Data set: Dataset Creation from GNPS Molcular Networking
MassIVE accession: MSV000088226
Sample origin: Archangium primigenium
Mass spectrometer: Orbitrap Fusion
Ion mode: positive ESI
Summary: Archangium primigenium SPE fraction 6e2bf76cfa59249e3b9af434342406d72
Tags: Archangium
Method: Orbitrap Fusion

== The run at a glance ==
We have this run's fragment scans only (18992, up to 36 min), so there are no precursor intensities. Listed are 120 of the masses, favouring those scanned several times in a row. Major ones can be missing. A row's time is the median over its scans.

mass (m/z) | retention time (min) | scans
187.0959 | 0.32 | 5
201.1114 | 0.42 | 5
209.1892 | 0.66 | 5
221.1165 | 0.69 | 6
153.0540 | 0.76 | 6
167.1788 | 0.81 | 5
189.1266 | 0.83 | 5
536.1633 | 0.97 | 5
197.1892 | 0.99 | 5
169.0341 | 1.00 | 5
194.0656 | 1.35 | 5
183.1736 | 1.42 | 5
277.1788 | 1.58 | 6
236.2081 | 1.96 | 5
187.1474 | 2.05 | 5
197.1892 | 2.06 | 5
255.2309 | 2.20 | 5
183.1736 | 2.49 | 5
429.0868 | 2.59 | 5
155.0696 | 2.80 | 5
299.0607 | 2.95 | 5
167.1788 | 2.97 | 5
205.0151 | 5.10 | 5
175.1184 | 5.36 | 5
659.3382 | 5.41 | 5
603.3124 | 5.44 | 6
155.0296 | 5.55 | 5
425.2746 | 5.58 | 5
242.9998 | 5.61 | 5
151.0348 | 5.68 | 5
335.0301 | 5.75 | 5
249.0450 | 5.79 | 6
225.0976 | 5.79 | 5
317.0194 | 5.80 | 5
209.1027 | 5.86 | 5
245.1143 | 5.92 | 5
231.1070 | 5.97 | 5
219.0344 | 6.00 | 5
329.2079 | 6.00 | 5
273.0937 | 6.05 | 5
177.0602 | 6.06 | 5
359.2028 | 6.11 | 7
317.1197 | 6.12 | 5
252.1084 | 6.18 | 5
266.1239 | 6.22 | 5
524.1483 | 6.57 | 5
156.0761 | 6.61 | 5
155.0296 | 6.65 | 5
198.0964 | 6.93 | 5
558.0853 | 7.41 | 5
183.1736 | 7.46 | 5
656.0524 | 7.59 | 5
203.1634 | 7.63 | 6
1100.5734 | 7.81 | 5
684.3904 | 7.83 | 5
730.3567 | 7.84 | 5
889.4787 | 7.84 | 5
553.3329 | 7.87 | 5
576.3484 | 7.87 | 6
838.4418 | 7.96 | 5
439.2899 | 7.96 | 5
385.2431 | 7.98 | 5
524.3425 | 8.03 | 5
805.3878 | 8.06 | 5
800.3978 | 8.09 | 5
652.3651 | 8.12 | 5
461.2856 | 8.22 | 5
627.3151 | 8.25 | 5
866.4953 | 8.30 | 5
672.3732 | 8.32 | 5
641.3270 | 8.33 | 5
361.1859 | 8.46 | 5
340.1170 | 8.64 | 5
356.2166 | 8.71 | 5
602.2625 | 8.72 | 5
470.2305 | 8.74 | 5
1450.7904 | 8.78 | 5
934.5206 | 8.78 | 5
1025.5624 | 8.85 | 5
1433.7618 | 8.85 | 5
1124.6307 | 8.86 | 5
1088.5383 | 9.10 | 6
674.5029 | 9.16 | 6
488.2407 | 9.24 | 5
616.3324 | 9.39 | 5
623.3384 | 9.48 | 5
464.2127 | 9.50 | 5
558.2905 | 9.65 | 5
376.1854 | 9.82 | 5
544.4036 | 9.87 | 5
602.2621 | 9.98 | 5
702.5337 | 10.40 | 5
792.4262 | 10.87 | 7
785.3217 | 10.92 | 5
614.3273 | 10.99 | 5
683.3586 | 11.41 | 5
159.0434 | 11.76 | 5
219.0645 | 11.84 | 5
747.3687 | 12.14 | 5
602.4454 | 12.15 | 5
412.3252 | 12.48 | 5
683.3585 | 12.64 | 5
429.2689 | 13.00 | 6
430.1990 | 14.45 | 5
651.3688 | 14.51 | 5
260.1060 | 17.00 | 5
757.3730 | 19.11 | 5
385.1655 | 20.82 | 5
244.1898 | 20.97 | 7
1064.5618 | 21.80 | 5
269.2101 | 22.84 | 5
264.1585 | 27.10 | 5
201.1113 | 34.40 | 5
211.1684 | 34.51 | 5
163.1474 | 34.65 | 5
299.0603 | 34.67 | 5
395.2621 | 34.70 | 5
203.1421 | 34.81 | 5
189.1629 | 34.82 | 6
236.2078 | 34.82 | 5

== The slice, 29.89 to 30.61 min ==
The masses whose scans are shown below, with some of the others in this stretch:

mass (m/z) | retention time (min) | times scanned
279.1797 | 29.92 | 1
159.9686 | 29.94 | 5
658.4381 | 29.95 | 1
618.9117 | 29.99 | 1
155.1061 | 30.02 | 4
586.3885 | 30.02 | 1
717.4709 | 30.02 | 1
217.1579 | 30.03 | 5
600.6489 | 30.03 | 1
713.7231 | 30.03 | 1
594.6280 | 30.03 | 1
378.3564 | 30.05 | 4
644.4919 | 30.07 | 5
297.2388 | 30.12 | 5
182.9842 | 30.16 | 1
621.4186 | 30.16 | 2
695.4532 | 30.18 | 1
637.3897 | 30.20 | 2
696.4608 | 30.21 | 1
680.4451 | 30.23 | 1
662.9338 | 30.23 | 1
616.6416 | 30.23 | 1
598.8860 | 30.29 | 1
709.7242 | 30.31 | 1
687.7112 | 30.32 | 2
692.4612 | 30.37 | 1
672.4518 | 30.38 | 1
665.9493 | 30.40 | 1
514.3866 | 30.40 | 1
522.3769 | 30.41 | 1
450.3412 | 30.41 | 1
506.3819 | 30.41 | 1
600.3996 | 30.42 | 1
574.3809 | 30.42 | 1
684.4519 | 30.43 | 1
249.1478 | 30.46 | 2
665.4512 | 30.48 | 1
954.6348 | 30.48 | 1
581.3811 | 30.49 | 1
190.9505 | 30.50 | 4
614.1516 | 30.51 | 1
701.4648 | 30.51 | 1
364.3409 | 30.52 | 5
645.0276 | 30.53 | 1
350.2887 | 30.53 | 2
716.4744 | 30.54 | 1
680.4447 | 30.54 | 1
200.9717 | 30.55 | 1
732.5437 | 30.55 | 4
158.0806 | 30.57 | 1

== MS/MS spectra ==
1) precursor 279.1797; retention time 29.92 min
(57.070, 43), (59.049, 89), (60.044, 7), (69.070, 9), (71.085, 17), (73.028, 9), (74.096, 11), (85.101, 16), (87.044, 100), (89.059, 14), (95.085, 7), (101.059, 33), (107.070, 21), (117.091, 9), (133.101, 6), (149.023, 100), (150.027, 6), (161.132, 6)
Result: Ion formula C13H27O6+; adduct and structure open. Confidence 0.91.
Peak assignments: m/z 57.070 C4H9+; m/z 59.049 C3H7O+; m/z 69.070 C5H9+; m/z 71.085 C5H11+; m/z 73.028 C3H5O2+; m/z 85.101 C6H13+; m/z 87.044 C4H7O2+; m/z 89.059 C4H9O2+; m/z 95.085 C7H11+; m/z 101.059 C5H9O2+; m/z 107.070 C4H11O3+; m/z 117.091 C6H13O2+; m/z 133.101 C10H13+; m/z 161.132 C12H17+

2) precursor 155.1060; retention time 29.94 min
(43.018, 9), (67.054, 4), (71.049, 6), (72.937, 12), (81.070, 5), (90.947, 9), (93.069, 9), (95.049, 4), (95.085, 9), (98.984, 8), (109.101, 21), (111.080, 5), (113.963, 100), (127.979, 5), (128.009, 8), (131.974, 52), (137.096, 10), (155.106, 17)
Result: Likely formula C9H14O2 ([M+H]+, ion C9H15O2+). Much of the strong signal is not assigned to this ion.

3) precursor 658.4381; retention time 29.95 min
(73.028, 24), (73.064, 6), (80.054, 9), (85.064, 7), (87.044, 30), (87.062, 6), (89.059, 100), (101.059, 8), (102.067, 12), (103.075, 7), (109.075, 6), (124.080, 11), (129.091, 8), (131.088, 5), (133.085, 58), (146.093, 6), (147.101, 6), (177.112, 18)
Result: Fragments with one fitting formula: 147.101 C7H15O3+, 133.085 C6H13O3+, 129.091 C7H13O2+, 103.075 C5H11O2+, 101.059 C5H9O2+, 89.059 C4H9O2+, 87.044 C4H7O2+, 85.064 C5H9O+, 73.064 C4H9O+, 73.028 C3H5O2+. Formula candidates: C33H66NNaO8P+ 0.32.

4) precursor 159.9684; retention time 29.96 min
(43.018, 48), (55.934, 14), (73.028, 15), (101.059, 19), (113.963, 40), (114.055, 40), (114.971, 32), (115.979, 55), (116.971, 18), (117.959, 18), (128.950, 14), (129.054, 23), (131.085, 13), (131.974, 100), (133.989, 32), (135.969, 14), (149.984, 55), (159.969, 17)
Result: Reads as iron adduct ion (FeC3H6NO3+). Confidence 0.97.

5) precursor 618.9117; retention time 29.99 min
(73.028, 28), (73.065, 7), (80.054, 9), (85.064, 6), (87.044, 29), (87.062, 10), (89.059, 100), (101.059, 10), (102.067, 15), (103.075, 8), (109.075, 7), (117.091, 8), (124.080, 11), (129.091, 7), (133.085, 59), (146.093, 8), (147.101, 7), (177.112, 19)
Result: Fragments with one fitting formula: 147.101 C7H15O3+, 133.085 C6H13O3+, 129.091 C7H13O2+, 117.091 C6H13O2+, 103.075 C5H11O2+, 101.059 C5H9O2+, 89.059 C4H9O2+, 87.044 C4H7O2+, 85.064 C5H9O+, 73.065 C4H9O+, 73.028 C3H5O2+.

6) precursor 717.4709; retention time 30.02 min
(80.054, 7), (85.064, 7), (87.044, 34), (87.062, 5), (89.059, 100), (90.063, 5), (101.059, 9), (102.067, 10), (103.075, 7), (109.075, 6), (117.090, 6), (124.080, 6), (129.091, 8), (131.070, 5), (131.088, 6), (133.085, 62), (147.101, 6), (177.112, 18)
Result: Fragments with one fitting formula: 147.101 C7H15O3+, 133.085 C6H13O3+, 131.070 C6H11O3+, 129.091 C7H13O2+, 117.090 C6H13O2+, 103.075 C5H11O2+, 101.059 C5H9O2+, 89.059 C4H9O2+, 87.044 C4H7O2+, 85.064 C5H9O+.

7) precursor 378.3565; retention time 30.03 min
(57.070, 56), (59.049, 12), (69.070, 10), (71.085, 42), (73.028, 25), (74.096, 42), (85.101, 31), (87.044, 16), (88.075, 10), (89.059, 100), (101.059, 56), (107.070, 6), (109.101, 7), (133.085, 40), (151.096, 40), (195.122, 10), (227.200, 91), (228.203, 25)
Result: Tentative composition C21H48NO4+. Confidence 0.78.
Peak assignments: m/z 57.070 C4H9+; m/z 59.049 C3H7O+; m/z 69.070 C5H9+; m/z 71.085 C5H11+; m/z 73.028 C3H5O2+; m/z 85.101 C6H13+; m/z 87.044 C4H7O2+; m/z 101.059 C5H9O2+; m/z 107.070 C4H11O3+; m/z 109.101 C8H13+; m/z 151.096 C6H15O4+

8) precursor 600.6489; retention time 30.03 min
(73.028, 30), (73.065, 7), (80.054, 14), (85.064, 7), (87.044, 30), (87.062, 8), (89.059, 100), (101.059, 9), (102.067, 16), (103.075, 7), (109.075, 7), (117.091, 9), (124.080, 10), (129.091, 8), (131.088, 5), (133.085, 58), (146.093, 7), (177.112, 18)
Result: Fragments with one fitting formula: 133.085 C6H13O3+, 129.091 C7H13O2+, 117.091 C6H13O2+, 103.075 C5H11O2+, 101.059 C5H9O2+, 89.059 C4H9O2+, 87.044 C4H7O2+, 85.064 C5H9O+, 73.065 C4H9O+, 73.028 C3H5O2+.

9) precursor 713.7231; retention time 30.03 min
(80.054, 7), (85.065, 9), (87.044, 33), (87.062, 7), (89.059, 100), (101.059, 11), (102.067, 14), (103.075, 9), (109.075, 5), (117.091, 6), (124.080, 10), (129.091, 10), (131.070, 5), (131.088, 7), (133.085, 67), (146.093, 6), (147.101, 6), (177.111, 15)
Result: Fragments with one fitting formula: 147.101 C7H15O3+, 133.085 C6H13O3+, 131.070 C6H11O3+, 129.091 C7H13O2+, 117.091 C6H13O2+, 103.075 C5H11O2+, 101.059 C5H9O2+, 89.059 C4H9O2+, 87.044 C4H7O2+, 85.065 C5H9O+.

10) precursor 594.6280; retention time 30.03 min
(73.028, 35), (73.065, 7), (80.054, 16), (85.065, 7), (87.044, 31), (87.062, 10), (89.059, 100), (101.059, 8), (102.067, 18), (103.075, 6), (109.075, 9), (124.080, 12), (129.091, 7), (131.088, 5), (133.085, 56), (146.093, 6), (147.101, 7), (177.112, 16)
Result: Fragments with one fitting formula: 147.101 C7H15O3+, 133.085 C6H13O3+, 129.091 C7H13O2+, 103.075 C5H11O2+, 101.059 C5H9O2+, 89.059 C4H9O2+, 87.044 C4H7O2+, 85.065 C5H9O+, 73.065 C4H9O+, 73.028 C3H5O2+.

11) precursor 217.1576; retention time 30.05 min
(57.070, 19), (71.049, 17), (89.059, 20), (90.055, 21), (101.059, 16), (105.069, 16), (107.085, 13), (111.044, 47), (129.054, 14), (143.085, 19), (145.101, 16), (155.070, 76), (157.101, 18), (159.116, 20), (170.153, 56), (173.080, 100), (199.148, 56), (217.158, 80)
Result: Tentative composition C15H21O+.

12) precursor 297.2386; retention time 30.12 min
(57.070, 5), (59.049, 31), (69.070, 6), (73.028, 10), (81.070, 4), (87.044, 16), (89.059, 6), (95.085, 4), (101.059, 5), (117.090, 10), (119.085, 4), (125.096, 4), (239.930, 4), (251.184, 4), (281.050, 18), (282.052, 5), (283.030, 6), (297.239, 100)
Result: Tentative composition C16H34NaO3+. This ion alone may not settle the call. Confidence 0.65.
Peak assignments: m/z 57.070 C4H9+; m/z 59.049 C3H7O+; m/z 69.070 C5H9+; m/z 73.028 C3H5O2+; m/z 81.070 C6H9+; m/z 87.044 C4H7O2+; m/z 95.085 C7H11+; m/z 101.059 C5H9O2+; m/z 117.090 C6H13O2+; m/z 125.096 C8H13O+; m/z 297.239 precursor

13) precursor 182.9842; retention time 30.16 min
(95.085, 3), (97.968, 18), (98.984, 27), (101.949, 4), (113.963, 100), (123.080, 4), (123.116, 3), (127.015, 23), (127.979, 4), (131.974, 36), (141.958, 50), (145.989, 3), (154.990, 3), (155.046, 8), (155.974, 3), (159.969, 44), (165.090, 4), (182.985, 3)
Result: Reads as iron adduct ion (FeC5H7N2O2+). Confidence 0.93.

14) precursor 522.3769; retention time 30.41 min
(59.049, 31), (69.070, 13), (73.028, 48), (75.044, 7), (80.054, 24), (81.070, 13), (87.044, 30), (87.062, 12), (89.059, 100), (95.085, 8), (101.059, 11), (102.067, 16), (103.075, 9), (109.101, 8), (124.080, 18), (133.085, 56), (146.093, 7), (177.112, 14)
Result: Tentative composition C30H52NO6+. This spectrum alone may not be enough to confirm it. Confidence 0.59.
Peak assignments: m/z 59.049 C3H7O+; m/z 69.070 C5H9+; m/z 73.028 C3H5O2+; m/z 75.044 C3H7O2+; m/z 81.070 C6H9+; m/z 87.044 C4H7O2+; m/z 95.085 C7H11+; m/z 101.059 C5H9O2+; m/z 103.075 C5H11O2+; m/z 109.101 C8H13+

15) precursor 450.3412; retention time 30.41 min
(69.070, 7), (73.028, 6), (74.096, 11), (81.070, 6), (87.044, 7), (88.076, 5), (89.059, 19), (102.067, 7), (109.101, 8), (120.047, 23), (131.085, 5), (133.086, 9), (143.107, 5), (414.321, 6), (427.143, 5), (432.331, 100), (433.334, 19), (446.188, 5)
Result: C23H48NO7+ fits the precursor's mass; [M+H]+ of C23H47NO7. Structure not assigned.
Peak assignments: m/z 69.070 C5H9+; m/z 73.028 C3H5O2+; m/z 74.096 C4H12N+; m/z 81.070 C6H9+; m/z 87.044 C4H7O2+; m/z 88.076 C4H10NO+; m/z 89.059 C4H9O2+; m/z 109.101 C8H13+; m/z 131.085 C10H11+; m/z 133.086 C6H13O3+; m/z 143.107 C8H15O2+; m/z 414.321 C23H44NO5+ (2 H2O lost); m/z 432.331 C23H46NO6+ (H2O lost)

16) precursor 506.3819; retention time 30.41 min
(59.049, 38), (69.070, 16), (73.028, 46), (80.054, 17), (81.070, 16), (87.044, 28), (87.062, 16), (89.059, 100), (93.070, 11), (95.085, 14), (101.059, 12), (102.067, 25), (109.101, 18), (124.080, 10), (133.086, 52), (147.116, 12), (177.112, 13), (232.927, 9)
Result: Likely formula C30H48O5 ([M+NH4]+, ion C30H52NO5+). Confidence 0.78.
Peak assignments: m/z 59.049 C3H7O+; m/z 69.070 C5H9+; m/z 73.028 C3H5O2+; m/z 81.070 C6H9+; m/z 87.044 C4H7O2+; m/z 93.070 C7H9+; m/z 95.085 C7H11+; m/z 101.059 C5H9O2+; m/z 109.101 C8H13+; m/z 147.116 C11H15+

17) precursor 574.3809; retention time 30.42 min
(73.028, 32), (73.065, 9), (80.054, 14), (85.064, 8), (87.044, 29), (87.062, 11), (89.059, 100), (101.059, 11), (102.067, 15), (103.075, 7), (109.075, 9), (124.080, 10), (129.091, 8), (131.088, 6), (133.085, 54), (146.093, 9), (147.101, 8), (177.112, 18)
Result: Fragments with one fitting formula: 147.101 C7H15O3+, 133.085 C6H13O3+, 129.091 C7H13O2+, 103.075 C5H11O2+, 101.059 C5H9O2+, 89.059 C4H9O2+, 87.044 C4H7O2+, 85.064 C5H9O+, 73.065 C4H9O+, 73.028 C3H5O2+.

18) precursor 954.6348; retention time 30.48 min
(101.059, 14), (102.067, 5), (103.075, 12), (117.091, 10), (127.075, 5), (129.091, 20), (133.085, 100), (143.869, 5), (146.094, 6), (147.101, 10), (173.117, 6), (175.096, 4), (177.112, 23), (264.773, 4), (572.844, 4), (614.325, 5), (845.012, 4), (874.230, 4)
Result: Fragments with one fitting formula: 173.117 C9H17O3+, 147.101 C7H15O3+, 133.085 C6H13O3+, 129.091 C7H13O2+, 117.091 C6H13O2+, 103.075 C5H11O2+, 101.059 C5H9O2+.

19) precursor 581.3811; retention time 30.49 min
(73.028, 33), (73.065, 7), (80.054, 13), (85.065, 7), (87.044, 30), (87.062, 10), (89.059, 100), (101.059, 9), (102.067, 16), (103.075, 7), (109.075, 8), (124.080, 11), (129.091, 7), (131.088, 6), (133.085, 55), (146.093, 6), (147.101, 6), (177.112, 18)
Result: Fragments with one fitting formula: 147.101 C7H15O3+, 133.085 C6H13O3+, 129.091 C7H13O2+, 103.075 C5H11O2+, 101.059 C5H9O2+, 89.059 C4H9O2+, 87.044 C4H7O2+, 85.065 C5H9O+, 73.065 C4H9O+, 73.028 C3H5O2+.

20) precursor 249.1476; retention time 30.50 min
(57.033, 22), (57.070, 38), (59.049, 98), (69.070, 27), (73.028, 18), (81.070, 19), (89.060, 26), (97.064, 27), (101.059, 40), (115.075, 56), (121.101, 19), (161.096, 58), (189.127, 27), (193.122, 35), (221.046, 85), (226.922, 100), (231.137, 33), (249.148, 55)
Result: Likely formula C15H20O3 ([M+H]+, ion C15H21O3+). Confidence 0.90.
Peak assignments: m/z 57.033 C3H5O+; m/z 57.070 C4H9+; m/z 59.049 C3H7O+; m/z 69.070 C5H9+; m/z 73.028 C3H5O2+; m/z 81.070 C6H9+; m/z 97.064 C6H9O+; m/z 101.059 C5H9O2+; m/z 115.075 C6H11O2+; m/z 121.101 C9H13+; m/z 161.096 C11H13O+ (C4H8O2 lost); m/z 189.127 C13H17O+ (C2H4O2 lost); m/z 193.122 C12H17O2+ (C3H4O lost); m/z 231.137 C15H19O2+ (H2O lost); m/z 249.148 precursor

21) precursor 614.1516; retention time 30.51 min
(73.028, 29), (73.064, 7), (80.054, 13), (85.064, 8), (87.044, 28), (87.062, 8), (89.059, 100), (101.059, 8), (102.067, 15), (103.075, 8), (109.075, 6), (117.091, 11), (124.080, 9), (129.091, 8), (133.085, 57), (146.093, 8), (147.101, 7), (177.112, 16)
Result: Formula candidates: C15H37NO22P+ 0.63. Assuming C15H37NO22P+: assigned ions: 177.112 C8H17O4+, 147.101 C7H15O3+, 133.085 C6H13O3+, 129.091 C7H13O2+, 117.091 C6H13O2+, 103.075 C5H11O2+, 101.059 C5H9O2+, 89.059 C4H9O2+, 87.044 C4H7O2+, 85.064 C5H9O+, 73.064 C4H9O+, 73.028 C3H5O2+.

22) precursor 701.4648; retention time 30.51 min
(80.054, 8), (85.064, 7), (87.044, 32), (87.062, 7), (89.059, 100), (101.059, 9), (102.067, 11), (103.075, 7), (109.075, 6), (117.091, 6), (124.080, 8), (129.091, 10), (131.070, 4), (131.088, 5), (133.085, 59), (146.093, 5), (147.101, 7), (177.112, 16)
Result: Fragments with one fitting formula: 147.101 C7H15O3+, 133.085 C6H13O3+, 129.091 C7H13O2+, 117.091 C6H13O2+, 103.075 C5H11O2+, 101.059 C5H9O2+, 89.059 C4H9O2+, 87.044 C4H7O2+, 85.064 C5H9O+. Formula candidates: C34H69O14+ 0.27.

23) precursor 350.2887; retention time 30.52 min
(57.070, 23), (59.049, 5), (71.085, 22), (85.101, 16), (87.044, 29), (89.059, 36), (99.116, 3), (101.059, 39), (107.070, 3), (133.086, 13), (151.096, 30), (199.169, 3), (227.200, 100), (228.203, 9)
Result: Likely formula C18H36O5 ([M+NH4]+, ion C18H40NO5+). Confidence 0.91.
Peak assignments: m/z 57.070 C4H9+; m/z 59.049 C3H7O+; m/z 71.085 C5H11+; m/z 85.101 C6H13+; m/z 87.044 C4H7O2+; m/z 101.059 C5H9O2+; m/z 151.096 C6H15O4+
Ranked candidates for C18H36O5 [M+NH4]+: 23% 2-[2-(2-hydroxyethoxy)ethoxy]ethyl dodecanoate, CCCCCCCCCCCC(=O)OCCOCCOCCO; 77% something else

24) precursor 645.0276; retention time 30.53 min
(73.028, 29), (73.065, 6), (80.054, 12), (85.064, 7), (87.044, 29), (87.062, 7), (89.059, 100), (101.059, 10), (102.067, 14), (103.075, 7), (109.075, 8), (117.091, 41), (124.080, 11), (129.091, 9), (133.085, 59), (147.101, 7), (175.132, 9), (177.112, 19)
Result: Fragments with one fitting formula: 147.101 C7H15O3+, 133.085 C6H13O3+, 129.091 C7H13O2+, 117.091 C6H13O2+, 103.075 C5H11O2+, 101.059 C5H9O2+, 89.059 C4H9O2+, 87.044 C4H7O2+, 85.064 C5H9O+, 73.065 C4H9O+, 73.028 C3H5O2+.

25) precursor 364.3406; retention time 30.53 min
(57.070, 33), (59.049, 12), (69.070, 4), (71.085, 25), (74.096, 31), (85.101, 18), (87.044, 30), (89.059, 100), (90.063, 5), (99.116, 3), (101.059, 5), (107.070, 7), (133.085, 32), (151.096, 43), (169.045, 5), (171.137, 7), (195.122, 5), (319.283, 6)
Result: Tentative composition C20H46NO4+. Confidence 0.90. Class: Organooxygen compounds.
Peak assignments: m/z 57.070 C4H9+; m/z 59.049 C3H7O+; m/z 71.085 C5H11+; m/z 85.101 C6H13+; m/z 87.044 C4H7O2+; m/z 101.059 C5H9O2+; m/z 107.070 C4H11O3+; m/z 151.096 C6H15O4+; m/z 171.137 C10H19O2+; m/z 319.283 C18H39O4+ (C2H7N lost)

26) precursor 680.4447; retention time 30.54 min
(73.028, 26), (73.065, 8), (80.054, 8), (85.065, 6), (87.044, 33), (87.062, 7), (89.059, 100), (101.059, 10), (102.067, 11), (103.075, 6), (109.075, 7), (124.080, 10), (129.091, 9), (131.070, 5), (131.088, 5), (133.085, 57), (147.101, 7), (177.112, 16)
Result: Fragments with one fitting formula: 147.101 C7H15O3+, 133.085 C6H13O3+, 131.070 C6H11O3+, 129.091 C7H13O2+, 103.075 C5H11O2+, 101.059 C5H9O2+, 89.059 C4H9O2+, 87.044 C4H7O2+, 85.065 C5H9O+, 73.065 C4H9O+, 73.028 C3H5O2+.

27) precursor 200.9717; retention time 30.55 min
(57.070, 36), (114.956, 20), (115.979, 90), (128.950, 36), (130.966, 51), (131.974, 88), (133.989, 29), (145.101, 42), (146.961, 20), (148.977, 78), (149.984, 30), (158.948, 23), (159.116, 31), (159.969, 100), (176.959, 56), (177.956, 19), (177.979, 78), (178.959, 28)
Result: Likely inorganic or metal-containing ion. Confidence 0.80.

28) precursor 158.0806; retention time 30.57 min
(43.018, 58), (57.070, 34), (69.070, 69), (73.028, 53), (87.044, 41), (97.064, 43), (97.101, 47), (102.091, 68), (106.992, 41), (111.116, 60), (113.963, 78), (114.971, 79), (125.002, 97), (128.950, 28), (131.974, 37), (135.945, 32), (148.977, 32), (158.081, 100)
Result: Tentative composition C7H12NO3+. This spectrum alone may not be enough to confirm it.

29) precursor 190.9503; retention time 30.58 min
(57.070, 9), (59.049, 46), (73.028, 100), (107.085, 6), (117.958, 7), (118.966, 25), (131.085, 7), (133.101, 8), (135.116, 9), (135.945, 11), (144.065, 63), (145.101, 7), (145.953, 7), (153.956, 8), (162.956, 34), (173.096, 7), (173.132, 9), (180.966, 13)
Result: Losses from the precursor: CO to 162.956.

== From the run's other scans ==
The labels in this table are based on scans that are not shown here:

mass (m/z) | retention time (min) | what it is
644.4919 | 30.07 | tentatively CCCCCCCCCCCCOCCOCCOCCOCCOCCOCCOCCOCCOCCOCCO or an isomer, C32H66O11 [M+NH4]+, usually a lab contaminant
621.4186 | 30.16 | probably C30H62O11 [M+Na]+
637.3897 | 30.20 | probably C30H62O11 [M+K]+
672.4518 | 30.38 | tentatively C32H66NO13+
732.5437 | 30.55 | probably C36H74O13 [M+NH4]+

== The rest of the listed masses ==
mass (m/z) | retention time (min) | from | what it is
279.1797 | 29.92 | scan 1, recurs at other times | C13H27O6+ (perhaps background, or a peak's tail)
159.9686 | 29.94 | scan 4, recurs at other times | probably an iron adduct ion (perhaps background, or a peak's tail)
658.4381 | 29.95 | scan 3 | unassigned
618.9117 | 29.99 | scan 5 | unassigned
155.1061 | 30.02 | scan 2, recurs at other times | probably C9H14O2 [M+H]+ (the spectrum may be mixed) (perhaps background, or a peak's tail)
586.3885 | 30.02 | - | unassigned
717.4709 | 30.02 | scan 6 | unassigned
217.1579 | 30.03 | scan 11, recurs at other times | tentatively C15H21O+ (perhaps background, or a peak's tail)
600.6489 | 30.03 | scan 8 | unassigned
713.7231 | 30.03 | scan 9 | unassigned
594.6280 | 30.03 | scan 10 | unassigned
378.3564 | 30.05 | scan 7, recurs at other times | tentatively C21H48NO4+ (perhaps background, or a peak's tail)
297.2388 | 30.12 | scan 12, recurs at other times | tentatively C16H34NaO3+ (perhaps background, or a peak's tail)
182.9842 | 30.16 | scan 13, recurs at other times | probably an iron adduct ion (perhaps background, or a peak's tail)
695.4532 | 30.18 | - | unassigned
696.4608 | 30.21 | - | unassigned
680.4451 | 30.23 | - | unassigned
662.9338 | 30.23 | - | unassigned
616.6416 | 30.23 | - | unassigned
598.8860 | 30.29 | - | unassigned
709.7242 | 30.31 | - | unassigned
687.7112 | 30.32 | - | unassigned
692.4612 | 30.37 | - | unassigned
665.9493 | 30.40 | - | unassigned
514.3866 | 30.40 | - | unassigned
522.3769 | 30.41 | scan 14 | tentatively C30H52NO6+
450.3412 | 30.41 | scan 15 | probably C23H47NO7 [M+H]+
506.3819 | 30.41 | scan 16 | probably C30H48O5 [M+NH4]+
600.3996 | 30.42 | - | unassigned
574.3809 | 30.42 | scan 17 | unassigned
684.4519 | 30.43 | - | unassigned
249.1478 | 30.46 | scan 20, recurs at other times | probably C15H20O3 [M+H]+ (perhaps background, or a peak's tail)
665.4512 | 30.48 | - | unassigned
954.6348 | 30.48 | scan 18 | unassigned
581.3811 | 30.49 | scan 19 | unassigned
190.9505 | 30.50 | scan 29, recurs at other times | unassigned (perhaps background, or a peak's tail)
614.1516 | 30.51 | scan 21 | unassigned
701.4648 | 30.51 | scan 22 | unassigned
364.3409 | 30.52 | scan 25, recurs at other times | tentatively C20H46NO4+ (perhaps background, or a peak's tail)
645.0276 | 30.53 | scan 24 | unassigned
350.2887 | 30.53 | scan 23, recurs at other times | probably C18H36O5 [M+NH4]+ (perhaps background, or a peak's tail)
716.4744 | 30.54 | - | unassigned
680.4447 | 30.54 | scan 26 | unassigned
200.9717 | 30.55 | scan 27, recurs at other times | probably an inorganic or metal-containing ion (perhaps background, or a peak's tail)
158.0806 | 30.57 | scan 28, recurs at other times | tentatively C7H12NO3+ (perhaps background, or a peak's tail)